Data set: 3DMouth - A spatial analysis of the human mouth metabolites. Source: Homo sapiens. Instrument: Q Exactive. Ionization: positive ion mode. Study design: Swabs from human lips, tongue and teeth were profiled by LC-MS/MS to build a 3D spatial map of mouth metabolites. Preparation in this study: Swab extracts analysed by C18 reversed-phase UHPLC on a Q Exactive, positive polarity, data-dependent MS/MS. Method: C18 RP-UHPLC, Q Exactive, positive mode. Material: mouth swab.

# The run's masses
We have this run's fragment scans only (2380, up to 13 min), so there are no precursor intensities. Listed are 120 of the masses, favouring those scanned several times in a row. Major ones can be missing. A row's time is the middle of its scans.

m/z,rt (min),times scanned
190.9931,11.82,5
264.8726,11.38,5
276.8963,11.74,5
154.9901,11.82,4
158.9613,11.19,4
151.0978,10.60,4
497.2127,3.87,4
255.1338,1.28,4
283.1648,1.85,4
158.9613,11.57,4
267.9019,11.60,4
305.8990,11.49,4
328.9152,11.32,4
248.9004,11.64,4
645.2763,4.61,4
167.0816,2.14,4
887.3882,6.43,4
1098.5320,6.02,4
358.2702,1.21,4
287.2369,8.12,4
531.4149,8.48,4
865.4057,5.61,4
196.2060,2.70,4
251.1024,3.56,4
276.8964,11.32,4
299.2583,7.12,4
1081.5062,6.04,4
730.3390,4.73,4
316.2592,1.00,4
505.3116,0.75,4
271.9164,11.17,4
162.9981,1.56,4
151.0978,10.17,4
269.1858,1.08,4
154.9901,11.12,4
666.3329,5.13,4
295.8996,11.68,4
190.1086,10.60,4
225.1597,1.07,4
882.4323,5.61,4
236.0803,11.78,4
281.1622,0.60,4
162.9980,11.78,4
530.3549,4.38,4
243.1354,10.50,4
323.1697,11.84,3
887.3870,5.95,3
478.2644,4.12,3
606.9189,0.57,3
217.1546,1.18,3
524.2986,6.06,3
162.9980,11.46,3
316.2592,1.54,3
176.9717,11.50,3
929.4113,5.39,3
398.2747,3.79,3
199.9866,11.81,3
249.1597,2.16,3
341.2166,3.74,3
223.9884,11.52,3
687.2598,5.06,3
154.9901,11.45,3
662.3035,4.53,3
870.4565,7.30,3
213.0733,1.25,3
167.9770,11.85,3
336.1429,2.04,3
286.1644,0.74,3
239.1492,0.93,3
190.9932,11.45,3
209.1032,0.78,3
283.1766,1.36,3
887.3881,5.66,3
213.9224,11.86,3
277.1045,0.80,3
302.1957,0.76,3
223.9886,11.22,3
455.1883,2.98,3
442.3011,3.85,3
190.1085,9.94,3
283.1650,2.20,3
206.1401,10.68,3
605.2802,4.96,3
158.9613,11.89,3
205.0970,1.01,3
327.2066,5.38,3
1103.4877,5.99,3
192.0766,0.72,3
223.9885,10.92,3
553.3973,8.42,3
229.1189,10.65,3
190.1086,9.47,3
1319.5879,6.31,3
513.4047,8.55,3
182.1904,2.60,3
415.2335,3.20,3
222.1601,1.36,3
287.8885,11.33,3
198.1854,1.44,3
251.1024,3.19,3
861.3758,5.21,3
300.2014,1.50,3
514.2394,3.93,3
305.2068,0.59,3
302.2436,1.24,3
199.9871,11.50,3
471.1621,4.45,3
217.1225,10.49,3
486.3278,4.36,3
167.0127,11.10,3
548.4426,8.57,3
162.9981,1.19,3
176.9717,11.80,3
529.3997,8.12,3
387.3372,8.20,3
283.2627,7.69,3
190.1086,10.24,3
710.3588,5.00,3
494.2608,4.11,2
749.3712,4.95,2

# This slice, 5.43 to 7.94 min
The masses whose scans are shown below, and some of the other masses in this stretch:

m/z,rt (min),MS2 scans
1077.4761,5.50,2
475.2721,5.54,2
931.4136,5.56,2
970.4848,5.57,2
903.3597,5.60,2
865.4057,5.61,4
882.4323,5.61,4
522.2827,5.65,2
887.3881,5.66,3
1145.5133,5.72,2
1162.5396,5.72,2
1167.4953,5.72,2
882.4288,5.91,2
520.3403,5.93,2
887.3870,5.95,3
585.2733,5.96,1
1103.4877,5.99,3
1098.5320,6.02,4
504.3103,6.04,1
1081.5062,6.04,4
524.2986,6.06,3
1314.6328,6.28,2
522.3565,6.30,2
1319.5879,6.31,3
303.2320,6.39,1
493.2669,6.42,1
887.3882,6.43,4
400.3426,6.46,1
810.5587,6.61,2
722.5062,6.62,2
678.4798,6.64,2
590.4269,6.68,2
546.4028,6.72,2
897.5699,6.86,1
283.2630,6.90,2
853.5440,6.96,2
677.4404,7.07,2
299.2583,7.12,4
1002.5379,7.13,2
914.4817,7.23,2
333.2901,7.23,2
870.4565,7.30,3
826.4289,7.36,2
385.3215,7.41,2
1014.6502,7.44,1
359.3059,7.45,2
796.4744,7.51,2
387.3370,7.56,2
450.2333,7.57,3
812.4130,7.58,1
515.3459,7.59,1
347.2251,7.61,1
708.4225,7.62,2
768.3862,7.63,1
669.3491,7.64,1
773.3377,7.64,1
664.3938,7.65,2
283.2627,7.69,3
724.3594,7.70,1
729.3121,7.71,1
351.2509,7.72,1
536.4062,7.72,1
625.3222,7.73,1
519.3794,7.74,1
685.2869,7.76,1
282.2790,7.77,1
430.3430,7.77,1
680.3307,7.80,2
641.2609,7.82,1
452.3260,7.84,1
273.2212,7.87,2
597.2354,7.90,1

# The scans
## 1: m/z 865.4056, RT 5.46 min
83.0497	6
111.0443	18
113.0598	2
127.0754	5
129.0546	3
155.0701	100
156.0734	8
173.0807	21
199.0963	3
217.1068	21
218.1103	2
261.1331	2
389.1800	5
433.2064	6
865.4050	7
Tentative composition C40H65O20+. Confidence 0.81.
Fragment ions: 865.4050: C40H65O20+ (precursor) | 433.2064: C20H33O10+ | 389.1800: C18H29O9+ | 217.1068: C10H17O5+ | 173.0807: C8H13O4+ | 127.0754: C7H11O2+ | 111.0443: C6H7O2+ | 83.0497: C5H7O+

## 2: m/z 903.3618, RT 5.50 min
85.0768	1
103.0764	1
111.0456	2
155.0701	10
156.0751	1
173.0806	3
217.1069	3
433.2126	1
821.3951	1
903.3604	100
Ion C40H64KO20+, likely [M+K]+ of C40H64O20; structure open. Another ion of the same compound would help confirm this. Confidence 0.79.
Fragment ions: 903.3604: C40H64KO20+ (precursor) | 433.2126: C26H34KO3+ | 217.1069: C10H17O5+ | 173.0806: C8H13O4+ | 111.0456: C6H7O2+ | 103.0764: C5H11O2+

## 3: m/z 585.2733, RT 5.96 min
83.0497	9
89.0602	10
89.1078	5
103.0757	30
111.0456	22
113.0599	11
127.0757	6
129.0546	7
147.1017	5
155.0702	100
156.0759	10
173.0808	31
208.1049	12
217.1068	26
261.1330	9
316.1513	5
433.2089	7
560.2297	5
Low-mass fragments fit 111.0456 C6H7O2+, 89.1078 C4H13N2+, 89.0602 C4H9O2+.

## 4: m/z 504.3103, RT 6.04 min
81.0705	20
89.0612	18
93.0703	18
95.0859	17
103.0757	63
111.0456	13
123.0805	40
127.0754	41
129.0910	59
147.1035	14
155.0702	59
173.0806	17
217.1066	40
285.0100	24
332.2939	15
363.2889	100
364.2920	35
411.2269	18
Fragments are those of a lysophosphatidylethanolamine. Mass fits LPE 20:3, C25H46NO7P, as [M+H]+.
Fragment ions: 363.2889: C23H39O3+ | 332.2939: C22H38NO+ | 173.0806: C8H13O4+ | 147.1035: C10H13N+• | 129.0910: C7H13O2+ | 127.0754: C7H11O2+ | 123.0805: C8H11O+ | 111.0456: C6H7O2+ | 103.0757: C5H11O2+ | 95.0859: C7H11+ | 93.0703: C7H9+ | 81.0705: C6H9+

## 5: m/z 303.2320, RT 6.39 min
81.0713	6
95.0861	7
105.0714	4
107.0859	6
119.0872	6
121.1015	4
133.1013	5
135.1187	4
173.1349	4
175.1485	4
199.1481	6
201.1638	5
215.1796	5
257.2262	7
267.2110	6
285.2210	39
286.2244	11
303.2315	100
The ion is C20H31O2+. Confidence 1.00.
Fragment ions: 303.2315: C20H31O2+ (precursor) | 285.2210: C20H29O+ loss of H2O | 267.2110: C20H27+ loss of 2 H2O | 257.2262: C19H29+ loss of CH2O2 | 215.1796: C16H23+ loss of C4H8O2 | 201.1638: C15H21+ | 199.1481: C15H19+ | 175.1485: C13H19+ | 133.1013: C10H13+ | 121.1015: C9H13+ | 107.0859: C8H11+ | 105.0714: C8H9+ | 95.0861: C7H11+ | 81.0713: C6H9+

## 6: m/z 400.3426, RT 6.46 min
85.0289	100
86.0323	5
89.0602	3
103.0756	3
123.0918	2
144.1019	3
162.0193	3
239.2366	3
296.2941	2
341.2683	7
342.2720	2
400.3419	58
Fragments are those of a acylcarnitine. Mass fits CAR 16:0, C23H45NO4, as [M+H]+. The spectrum gives chain length, not branching or attachment site.
Fragment ions: 400.3419: C23H46NO4+ (precursor) | 341.2683: C20H37O4+ loss of C3H9N | 85.0289: C4H5O2+

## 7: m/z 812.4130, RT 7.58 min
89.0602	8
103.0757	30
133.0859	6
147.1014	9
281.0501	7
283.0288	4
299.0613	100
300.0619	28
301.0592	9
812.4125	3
Reads as siloxane background ion. Confidence 0.95.

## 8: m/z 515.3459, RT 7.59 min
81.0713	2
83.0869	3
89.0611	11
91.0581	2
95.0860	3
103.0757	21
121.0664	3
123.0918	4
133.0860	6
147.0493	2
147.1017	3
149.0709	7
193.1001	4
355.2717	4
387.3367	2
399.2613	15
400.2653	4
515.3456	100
Tentative composition C28H48N2NaO5+. Another ion of the same compound would help confirm this. Confidence 0.78.
Fragment ions: 515.3456: C28H48N2NaO5+ (precursor) | 399.2613: C22H36N2NaO3+ | 355.2717: C21H36N2NaO+ | 149.0709: C8H9N2O+ | 147.1017: C7H15O3+ | 123.0918: C7H11N2+ | 103.0757: C5H11O2+ | 95.0860: C7H11+ | 83.0869: C6H11+ | 81.0713: C6H9+

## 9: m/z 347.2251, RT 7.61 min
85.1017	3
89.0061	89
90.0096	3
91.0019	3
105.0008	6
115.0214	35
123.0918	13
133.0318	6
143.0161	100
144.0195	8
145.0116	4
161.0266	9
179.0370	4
[M+H]+ of C18H34O4S; a weak lead is 3-(3-dodecoxy-3-oxopropyl)sulfanylpropanoic acid, CCCCCCCCCCCCOC(=O)CCSCCC(=O)O or something close to it. Confidence 0.61.
Fragment ions: 161.0266: C6H9O3S+ | 143.0161: C6H7O2S+ | 133.0318: C5H9O2S+ | 115.0214: C5H7OS+ | 105.0008: C3H5O2S+ | 89.0061: C3H5OS+

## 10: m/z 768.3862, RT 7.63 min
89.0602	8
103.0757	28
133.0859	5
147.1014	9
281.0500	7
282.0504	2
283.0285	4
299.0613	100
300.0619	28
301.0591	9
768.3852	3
Reads as siloxane background ion. Confidence 0.95.

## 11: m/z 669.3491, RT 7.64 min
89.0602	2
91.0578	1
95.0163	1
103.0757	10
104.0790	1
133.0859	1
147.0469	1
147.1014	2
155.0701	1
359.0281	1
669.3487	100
Tentative composition C29H58KO14+. Confidence 0.66.
Candidates for C29H58O14 [M+K]+, with the chance of each: COCCOCCOCCOCCOCCOCCOCCOCCOCCOCCOCCOCC(=O)OC(C)(C)C: 7% | C=COCCOCCOCCOCCOCCOCCOCCOCCOCCOCCOCCOCCOCCOC: 7% | COCCOCCOCCOCCOCCOCCOCCOCCOCCOCCOCCOCCOC(=O)C(C)C: 3% | something else: 83%
Fragment ions: 669.3487: C29H58KO14+ (precursor) | 147.1014: C7H15O3+ | 133.0859: C6H13O3+ | 103.0757: C5H11O2+ | 89.0602: C4H9O2+

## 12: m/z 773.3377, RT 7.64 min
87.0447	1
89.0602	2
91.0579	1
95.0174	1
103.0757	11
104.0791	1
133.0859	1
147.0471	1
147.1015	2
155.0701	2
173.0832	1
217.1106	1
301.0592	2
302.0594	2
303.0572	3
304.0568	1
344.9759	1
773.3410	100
Low-mass fragments fit 89.0602 C4H9O2+, 87.0447 C4H7O2+. Often a marker: 89.0602 (polyethylene glycol unit); isomers are possible.

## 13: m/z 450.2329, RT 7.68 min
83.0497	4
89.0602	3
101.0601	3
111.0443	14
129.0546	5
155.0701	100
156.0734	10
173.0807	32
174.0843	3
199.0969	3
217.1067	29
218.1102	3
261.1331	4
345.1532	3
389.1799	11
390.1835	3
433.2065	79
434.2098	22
Likely 1,4,7,14,17,20-hexaoxacyclohexacosane-8,13,21,26-tetrone, O=C1CCCCC(=O)OCCOCCOC(=O)CCCCC(=O)OCCOCCO1 (C20H32O10, [M+NH4]+). Confidence 0.74.
Candidates for C20H32O10 [M+NH4]+, with the chance of each: 1,4,7,14,17,20-hexaoxacyclohexacosane-8,13,21,26-tetrone, O=C1CCCCC(=O)OCCOCCOC(=O)CCCCC(=O)OCCOCCO1: 74% | something else: 26%
Fragment ions: 433.2065: C20H33O10+ loss of NH3 | 389.1799: C18H29O9+ loss of C2H7NO | 261.1331: C12H21O6+ | 217.1067: C10H17O5+ | 173.0807: C8H13O4+ | 129.0546: C6H9O3+ | 111.0443: C6H7O2+

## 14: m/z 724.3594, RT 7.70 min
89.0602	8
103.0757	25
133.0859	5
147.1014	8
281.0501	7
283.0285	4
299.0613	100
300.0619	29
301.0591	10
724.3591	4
Reads as siloxane background ion. Confidence 0.95.

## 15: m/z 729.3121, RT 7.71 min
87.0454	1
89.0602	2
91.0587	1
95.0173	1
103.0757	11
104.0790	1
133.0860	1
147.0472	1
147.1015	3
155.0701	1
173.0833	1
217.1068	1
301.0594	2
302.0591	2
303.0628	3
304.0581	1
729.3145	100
Low-mass fragments fit 89.0602 C4H9O2+, 87.0454 C4H7O2+. Often a marker: 89.0602 (polyethylene glycol unit); isomers are possible.

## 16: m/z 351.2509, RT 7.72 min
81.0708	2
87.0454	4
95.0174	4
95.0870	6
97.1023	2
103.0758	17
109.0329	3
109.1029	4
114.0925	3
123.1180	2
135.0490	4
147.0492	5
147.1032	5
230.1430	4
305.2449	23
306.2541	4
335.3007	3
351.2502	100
Ion C19H36NaO4+, likely [M+Na]+ of C19H36O4; structure open. Confidence 0.76.
Fragment ions: 351.2502: C19H36NaO4+ (precursor) | 305.2449: C18H34NaO2+ loss of CH2O2 | 147.1032: C7H15O3+ | 123.1180: C9H15+ | 103.0758: C5H11O2+ | 97.1023: C7H13+ | 95.0870: C7H11+ | 87.0454: C4H7O2+ | 81.0708: C6H9+

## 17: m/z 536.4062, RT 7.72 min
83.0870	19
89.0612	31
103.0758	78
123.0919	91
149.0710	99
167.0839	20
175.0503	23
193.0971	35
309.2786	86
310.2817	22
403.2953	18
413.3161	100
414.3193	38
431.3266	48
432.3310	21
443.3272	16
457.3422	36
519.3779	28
Candidate ion formulas, none certain: C30H54N3O5+ 0.88. Assuming C30H54N3O5+: fragment formulas: 519.3779 C30H51N2O5+, 457.3422 C28H45N2O3+, 443.3272 C27H43N2O3+, 431.3266 C26H43N2O3+, 403.2953 C24H39N2O3+, 309.2786 C20H37O2+, 193.0971 C10H13N2O2+, 175.0503 C9H7N2O2+, 149.0710 C8H9N2O+, 123.0919 C7H11N2+, 103.0758 C5H11O2+, 83.0870 C6H11+.

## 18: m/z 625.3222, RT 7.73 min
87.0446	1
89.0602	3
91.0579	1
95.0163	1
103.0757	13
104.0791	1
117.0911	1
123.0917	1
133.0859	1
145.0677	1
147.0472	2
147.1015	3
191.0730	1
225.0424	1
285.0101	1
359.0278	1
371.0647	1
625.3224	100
Low-mass fragments fit 123.0917 C7H11N2+, 89.0602 C4H9O2+. Often a marker: 89.0602 (polyethylene glycol unit); isomers are possible.

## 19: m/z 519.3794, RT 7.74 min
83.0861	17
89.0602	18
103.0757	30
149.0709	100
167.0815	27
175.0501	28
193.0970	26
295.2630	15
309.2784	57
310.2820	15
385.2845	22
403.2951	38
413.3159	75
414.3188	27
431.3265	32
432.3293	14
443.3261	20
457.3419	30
Low-mass fragments fit 89.0602 C4H9O2+, 83.0861 C6H11+. Often a marker: 89.0602 (polyethylene glycol unit); isomers are possible. Candidate ion formulas, none certain: C30H51N2O5+ 0.39.

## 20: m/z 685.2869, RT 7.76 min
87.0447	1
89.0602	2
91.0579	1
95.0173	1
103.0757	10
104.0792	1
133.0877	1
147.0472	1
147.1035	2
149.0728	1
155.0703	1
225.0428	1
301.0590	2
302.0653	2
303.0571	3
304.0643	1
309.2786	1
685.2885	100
Low-mass fragments fit 89.0602 C4H9O2+, 87.0447 C4H7O2+. Often a marker: 89.0602 (polyethylene glycol unit); isomers are possible.

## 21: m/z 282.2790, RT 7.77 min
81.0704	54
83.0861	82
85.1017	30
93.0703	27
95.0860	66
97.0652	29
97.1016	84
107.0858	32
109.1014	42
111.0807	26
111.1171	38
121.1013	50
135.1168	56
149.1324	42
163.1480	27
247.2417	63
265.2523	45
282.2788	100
Tentatively the lipid FA 18:1 amide (C18H35NO, [M+H]+). Confidence 0.52.
Fragment ions: 282.2788: C18H36NO+ (precursor) | 265.2523: C18H33O+ loss of NH3 | 247.2417: C18H31+ loss of H2O + NH3 | 149.1324: C11H17+ | 135.1168: C10H15+ | 121.1013: C9H13+ | 111.1171: C8H15+ | 111.0807: C7H11O+ | 109.1014: C8H13+ | 107.0858: C8H11+ | 97.1016: C7H13+ | 97.0652: C6H9O+ | 95.0860: C7H11+ | 93.0703: C7H9+ | 85.1017: C6H13+ | 83.0861: C6H11+ | 81.0704: C6H9+

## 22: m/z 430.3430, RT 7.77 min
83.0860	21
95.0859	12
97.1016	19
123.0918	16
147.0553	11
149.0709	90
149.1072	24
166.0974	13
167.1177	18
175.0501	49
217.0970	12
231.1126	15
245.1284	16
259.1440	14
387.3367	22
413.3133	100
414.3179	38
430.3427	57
Ion C26H44N3O2+, likely [M+H]+ of C26H43N3O2; structure open. Confidence 0.94. Likely class: Benzene and substituted derivatives.
Fragment ions: 430.3427: C26H44N3O2+ (precursor) | 387.3367: C25H43N2O+ loss of HNCO | 259.1440: C15H19N2O2+ | 245.1284: C14H17N2O2+ | 231.1126: C13H15N2O2+ | 217.0970: C12H13N2O2+ | 175.0501: C9H7N2O2+ | 167.1177: C9H15N2O+ | 166.0974: C8H12N3O+ | 149.1072: C9H13N2+ | 149.0709: C8H9N2O+ | 147.0553: C8H7N2O+ | 123.0918: C7H11N2+ | 97.1016: C7H13+ | 95.0859: C7H11+ | 83.0860: C6H11+

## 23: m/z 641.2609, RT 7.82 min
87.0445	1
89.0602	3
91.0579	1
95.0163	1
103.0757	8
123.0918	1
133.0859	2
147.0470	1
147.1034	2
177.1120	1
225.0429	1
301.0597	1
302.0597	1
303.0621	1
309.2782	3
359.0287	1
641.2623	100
Low-mass fragments fit 123.0918 C7H11N2+, 89.0602 C4H9O2+, 87.0445 C4H7O2+. Often a marker: 89.0602 (polyethylene glycol unit); isomers are possible.

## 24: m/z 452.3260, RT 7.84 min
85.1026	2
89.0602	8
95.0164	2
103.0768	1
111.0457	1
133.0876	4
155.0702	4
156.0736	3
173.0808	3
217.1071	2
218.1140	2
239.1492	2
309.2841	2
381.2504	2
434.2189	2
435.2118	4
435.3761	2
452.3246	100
Appears at about the same time as scan 22, and the two masses fit one molecule, C26H43N3O2, as [M+H]+ there and [M+Na]+ here. The ion is then C26H43N3NaO2+.
Fragment ions: 452.3246: C26H43N3NaO2+ (precursor) | 381.2504: C22H34N2NaO2+ loss of C4H9N | 217.1071: C11H16NNaO2+• | 173.0808: C9H12NNaO+• | 156.0736: C4H11N3NaO2+ | 103.0768: C5H11O2+ | 85.1026: C6H13+

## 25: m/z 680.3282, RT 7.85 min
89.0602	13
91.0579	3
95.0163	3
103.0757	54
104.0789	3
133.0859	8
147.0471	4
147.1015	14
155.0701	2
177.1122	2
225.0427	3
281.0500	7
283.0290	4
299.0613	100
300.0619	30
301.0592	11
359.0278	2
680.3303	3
Reads as siloxane background ion. Confidence 0.95.

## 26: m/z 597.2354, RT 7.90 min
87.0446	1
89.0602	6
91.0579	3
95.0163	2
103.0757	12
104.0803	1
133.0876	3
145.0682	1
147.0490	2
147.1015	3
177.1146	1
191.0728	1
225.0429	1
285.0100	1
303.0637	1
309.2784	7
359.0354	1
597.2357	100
Low-mass fragments fit 89.0602 C4H9O2+, 87.0446 C4H7O2+. Often a marker: 89.0602 (polyethylene glycol unit); isomers are possible.

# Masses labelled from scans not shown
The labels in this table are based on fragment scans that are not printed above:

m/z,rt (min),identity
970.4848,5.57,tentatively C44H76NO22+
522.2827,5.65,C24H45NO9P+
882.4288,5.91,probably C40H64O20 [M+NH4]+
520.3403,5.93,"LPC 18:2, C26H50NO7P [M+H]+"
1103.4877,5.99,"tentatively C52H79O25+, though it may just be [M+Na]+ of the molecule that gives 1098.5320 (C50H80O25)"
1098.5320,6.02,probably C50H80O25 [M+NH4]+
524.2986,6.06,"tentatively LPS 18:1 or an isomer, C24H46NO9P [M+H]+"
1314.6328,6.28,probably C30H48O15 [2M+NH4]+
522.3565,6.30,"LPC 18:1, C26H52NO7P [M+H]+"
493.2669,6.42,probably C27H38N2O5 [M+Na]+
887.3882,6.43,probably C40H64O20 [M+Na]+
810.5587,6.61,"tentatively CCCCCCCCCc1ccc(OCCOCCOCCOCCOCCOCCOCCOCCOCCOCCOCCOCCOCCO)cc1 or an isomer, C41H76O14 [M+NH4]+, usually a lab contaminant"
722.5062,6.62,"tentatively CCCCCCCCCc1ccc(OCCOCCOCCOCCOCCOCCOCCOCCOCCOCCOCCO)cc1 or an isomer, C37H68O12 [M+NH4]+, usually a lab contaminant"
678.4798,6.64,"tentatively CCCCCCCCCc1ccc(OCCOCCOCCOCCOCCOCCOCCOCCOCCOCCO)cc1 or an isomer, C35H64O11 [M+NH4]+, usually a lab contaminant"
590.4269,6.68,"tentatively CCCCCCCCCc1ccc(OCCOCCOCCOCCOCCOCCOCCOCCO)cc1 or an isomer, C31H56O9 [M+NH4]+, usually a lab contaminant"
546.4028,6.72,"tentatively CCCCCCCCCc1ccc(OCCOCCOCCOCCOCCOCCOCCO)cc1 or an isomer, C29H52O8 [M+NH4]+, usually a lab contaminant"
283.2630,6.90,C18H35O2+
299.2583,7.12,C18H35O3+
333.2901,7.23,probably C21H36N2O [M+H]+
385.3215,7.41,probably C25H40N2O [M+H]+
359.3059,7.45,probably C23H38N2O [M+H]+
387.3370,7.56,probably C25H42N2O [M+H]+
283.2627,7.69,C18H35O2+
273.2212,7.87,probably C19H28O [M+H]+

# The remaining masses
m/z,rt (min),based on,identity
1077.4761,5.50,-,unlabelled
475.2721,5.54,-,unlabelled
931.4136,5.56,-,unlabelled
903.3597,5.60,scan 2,probably C40H64O20 [M+K]+
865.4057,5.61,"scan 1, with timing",probably [M+H]+ of the molecule that gives 903.3597 (C40H64O20)
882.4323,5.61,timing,probably [M+NH4]+ of the molecule that gives 903.3597 (C40H64O20)
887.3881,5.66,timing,probably [M+Na]+ of the molecule that gives 903.3597 (C40H64O20)
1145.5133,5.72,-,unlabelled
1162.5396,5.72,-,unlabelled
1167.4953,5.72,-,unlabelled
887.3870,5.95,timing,probably [M+Na]+ of the molecule that gives 882.4288 (C40H64O20)
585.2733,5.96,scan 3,unlabelled
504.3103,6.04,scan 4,"LPE 20:3, C25H46NO7P [M+H]+"
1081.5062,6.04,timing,probably [M+H]+ of the molecule that gives 1098.5320 (C50H80O25)
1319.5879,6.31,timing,probably [2M+Na]+ of the molecule that gives 1314.6328 (C30H48O15)
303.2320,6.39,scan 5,C20H31O2+
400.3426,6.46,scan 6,"CAR 16:0, C23H45NO4 [M+H]+"
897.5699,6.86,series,"likely a PEG-type polymer or detergent, one of a series with steps of C2H4O"
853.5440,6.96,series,"likely a PEG-type polymer or detergent, one of a series with steps of C2H4O"
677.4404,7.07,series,"likely a PEG-type polymer or detergent, one of a series with steps of C2H4O"
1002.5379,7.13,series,"likely a PEG-type polymer or detergent, one of a series with steps of C2H4O"
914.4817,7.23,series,"likely a PEG-type polymer or detergent, one of a series with steps of C2H4O"
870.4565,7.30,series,"likely a PEG-type polymer or detergent, one of a series with steps of C2H4O"
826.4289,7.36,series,"likely a PEG-type polymer or detergent, one of a series with steps of C2H4O"
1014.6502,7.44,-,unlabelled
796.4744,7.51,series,"likely a PEG-type polymer or detergent, one of a series with steps of C2H4O"
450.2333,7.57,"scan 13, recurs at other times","likely 1,4,7,14,17,20-hexaoxacyclohexacosane-8,13,21,26-tetrone, C20H32O10 [M+NH4]+, usually a lab contaminant (perhaps background, or a peak's tail)"
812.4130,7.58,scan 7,"probably a siloxane background ion, in a PEG-type series, so probably a contaminant"
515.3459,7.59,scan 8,tentatively C28H48N2NaO5+
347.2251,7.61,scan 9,"tentatively 3-(3-dodecoxy-3-oxopropyl)sulfanylpropanoic acid or an isomer, C18H34O4S [M+H]+, usually a lab contaminant"
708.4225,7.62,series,"likely a PEG-type polymer or detergent, one of a series with steps of C2H4O"
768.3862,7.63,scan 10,"probably a siloxane background ion, in a PEG-type series, so probably a contaminant"
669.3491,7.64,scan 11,"tentatively C29H58KO14+, in a PEG-type series, so probably a contaminant"
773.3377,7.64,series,"likely a PEG-type polymer or detergent, one of a series with steps of C2H4O"
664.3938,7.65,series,"likely a PEG-type polymer or detergent, one of a series with steps of C2H4O"
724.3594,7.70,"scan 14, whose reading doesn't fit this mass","likely a PEG-type polymer or detergent, one of a series with steps of C2H4O"
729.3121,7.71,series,"likely a PEG-type polymer or detergent, one of a series with steps of C2H4O"
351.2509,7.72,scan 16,probably C19H36O4 [M+Na]+
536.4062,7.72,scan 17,unlabelled
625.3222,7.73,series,"likely a PEG-type polymer or detergent, one of a series with steps of C2H4O"
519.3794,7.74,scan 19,unlabelled
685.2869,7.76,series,"likely a PEG-type polymer or detergent, one of a series with steps of C2H4O"
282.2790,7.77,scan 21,"tentatively FA 18:1 amide, C18H35NO [M+H]+, usually a lab contaminant"
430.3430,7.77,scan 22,probably C26H43N3O2 [M+H]+
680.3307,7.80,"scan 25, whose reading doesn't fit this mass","likely a PEG-type polymer or detergent, one of a series with steps of C2H4O"
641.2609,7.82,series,"likely a PEG-type polymer or detergent, one of a series with steps of C2H4O"
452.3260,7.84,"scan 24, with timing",probably [M+Na]+ of the molecule that gives 430.3430 (C26H43N3O2)
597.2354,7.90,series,"likely a PEG-type polymer or detergent, one of a series with steps of C2H4O"

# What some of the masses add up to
- At 5.60 min, 4 masses probably come from one molecule, C40H64O20: 903.3597 [M+K]+, 865.4057 [M+H]+, 887.3881 [M+Na]+ and 882.4323 [M+NH4]+.
- At 5.91 min, 2 masses probably come from one molecule, C40H64O20: 882.4288 [M+NH4]+ and 887.3870 [M+Na]+.
- At 6.02 min, 2 masses probably come from one molecule, C50H80O25: 1098.5320 [M+NH4]+ and 1081.5062 [M+H]+.
- At 6.28 min, 2 masses probably come from one molecule, C30H48O15: 1314.6328 [2M+NH4]+ and 1319.5879 [2M+Na]+.
- At 7.77 min, 2 masses probably come from one molecule, C26H43N3O2: 430.3430 [M+H]+ and 452.3260 [M+Na]+.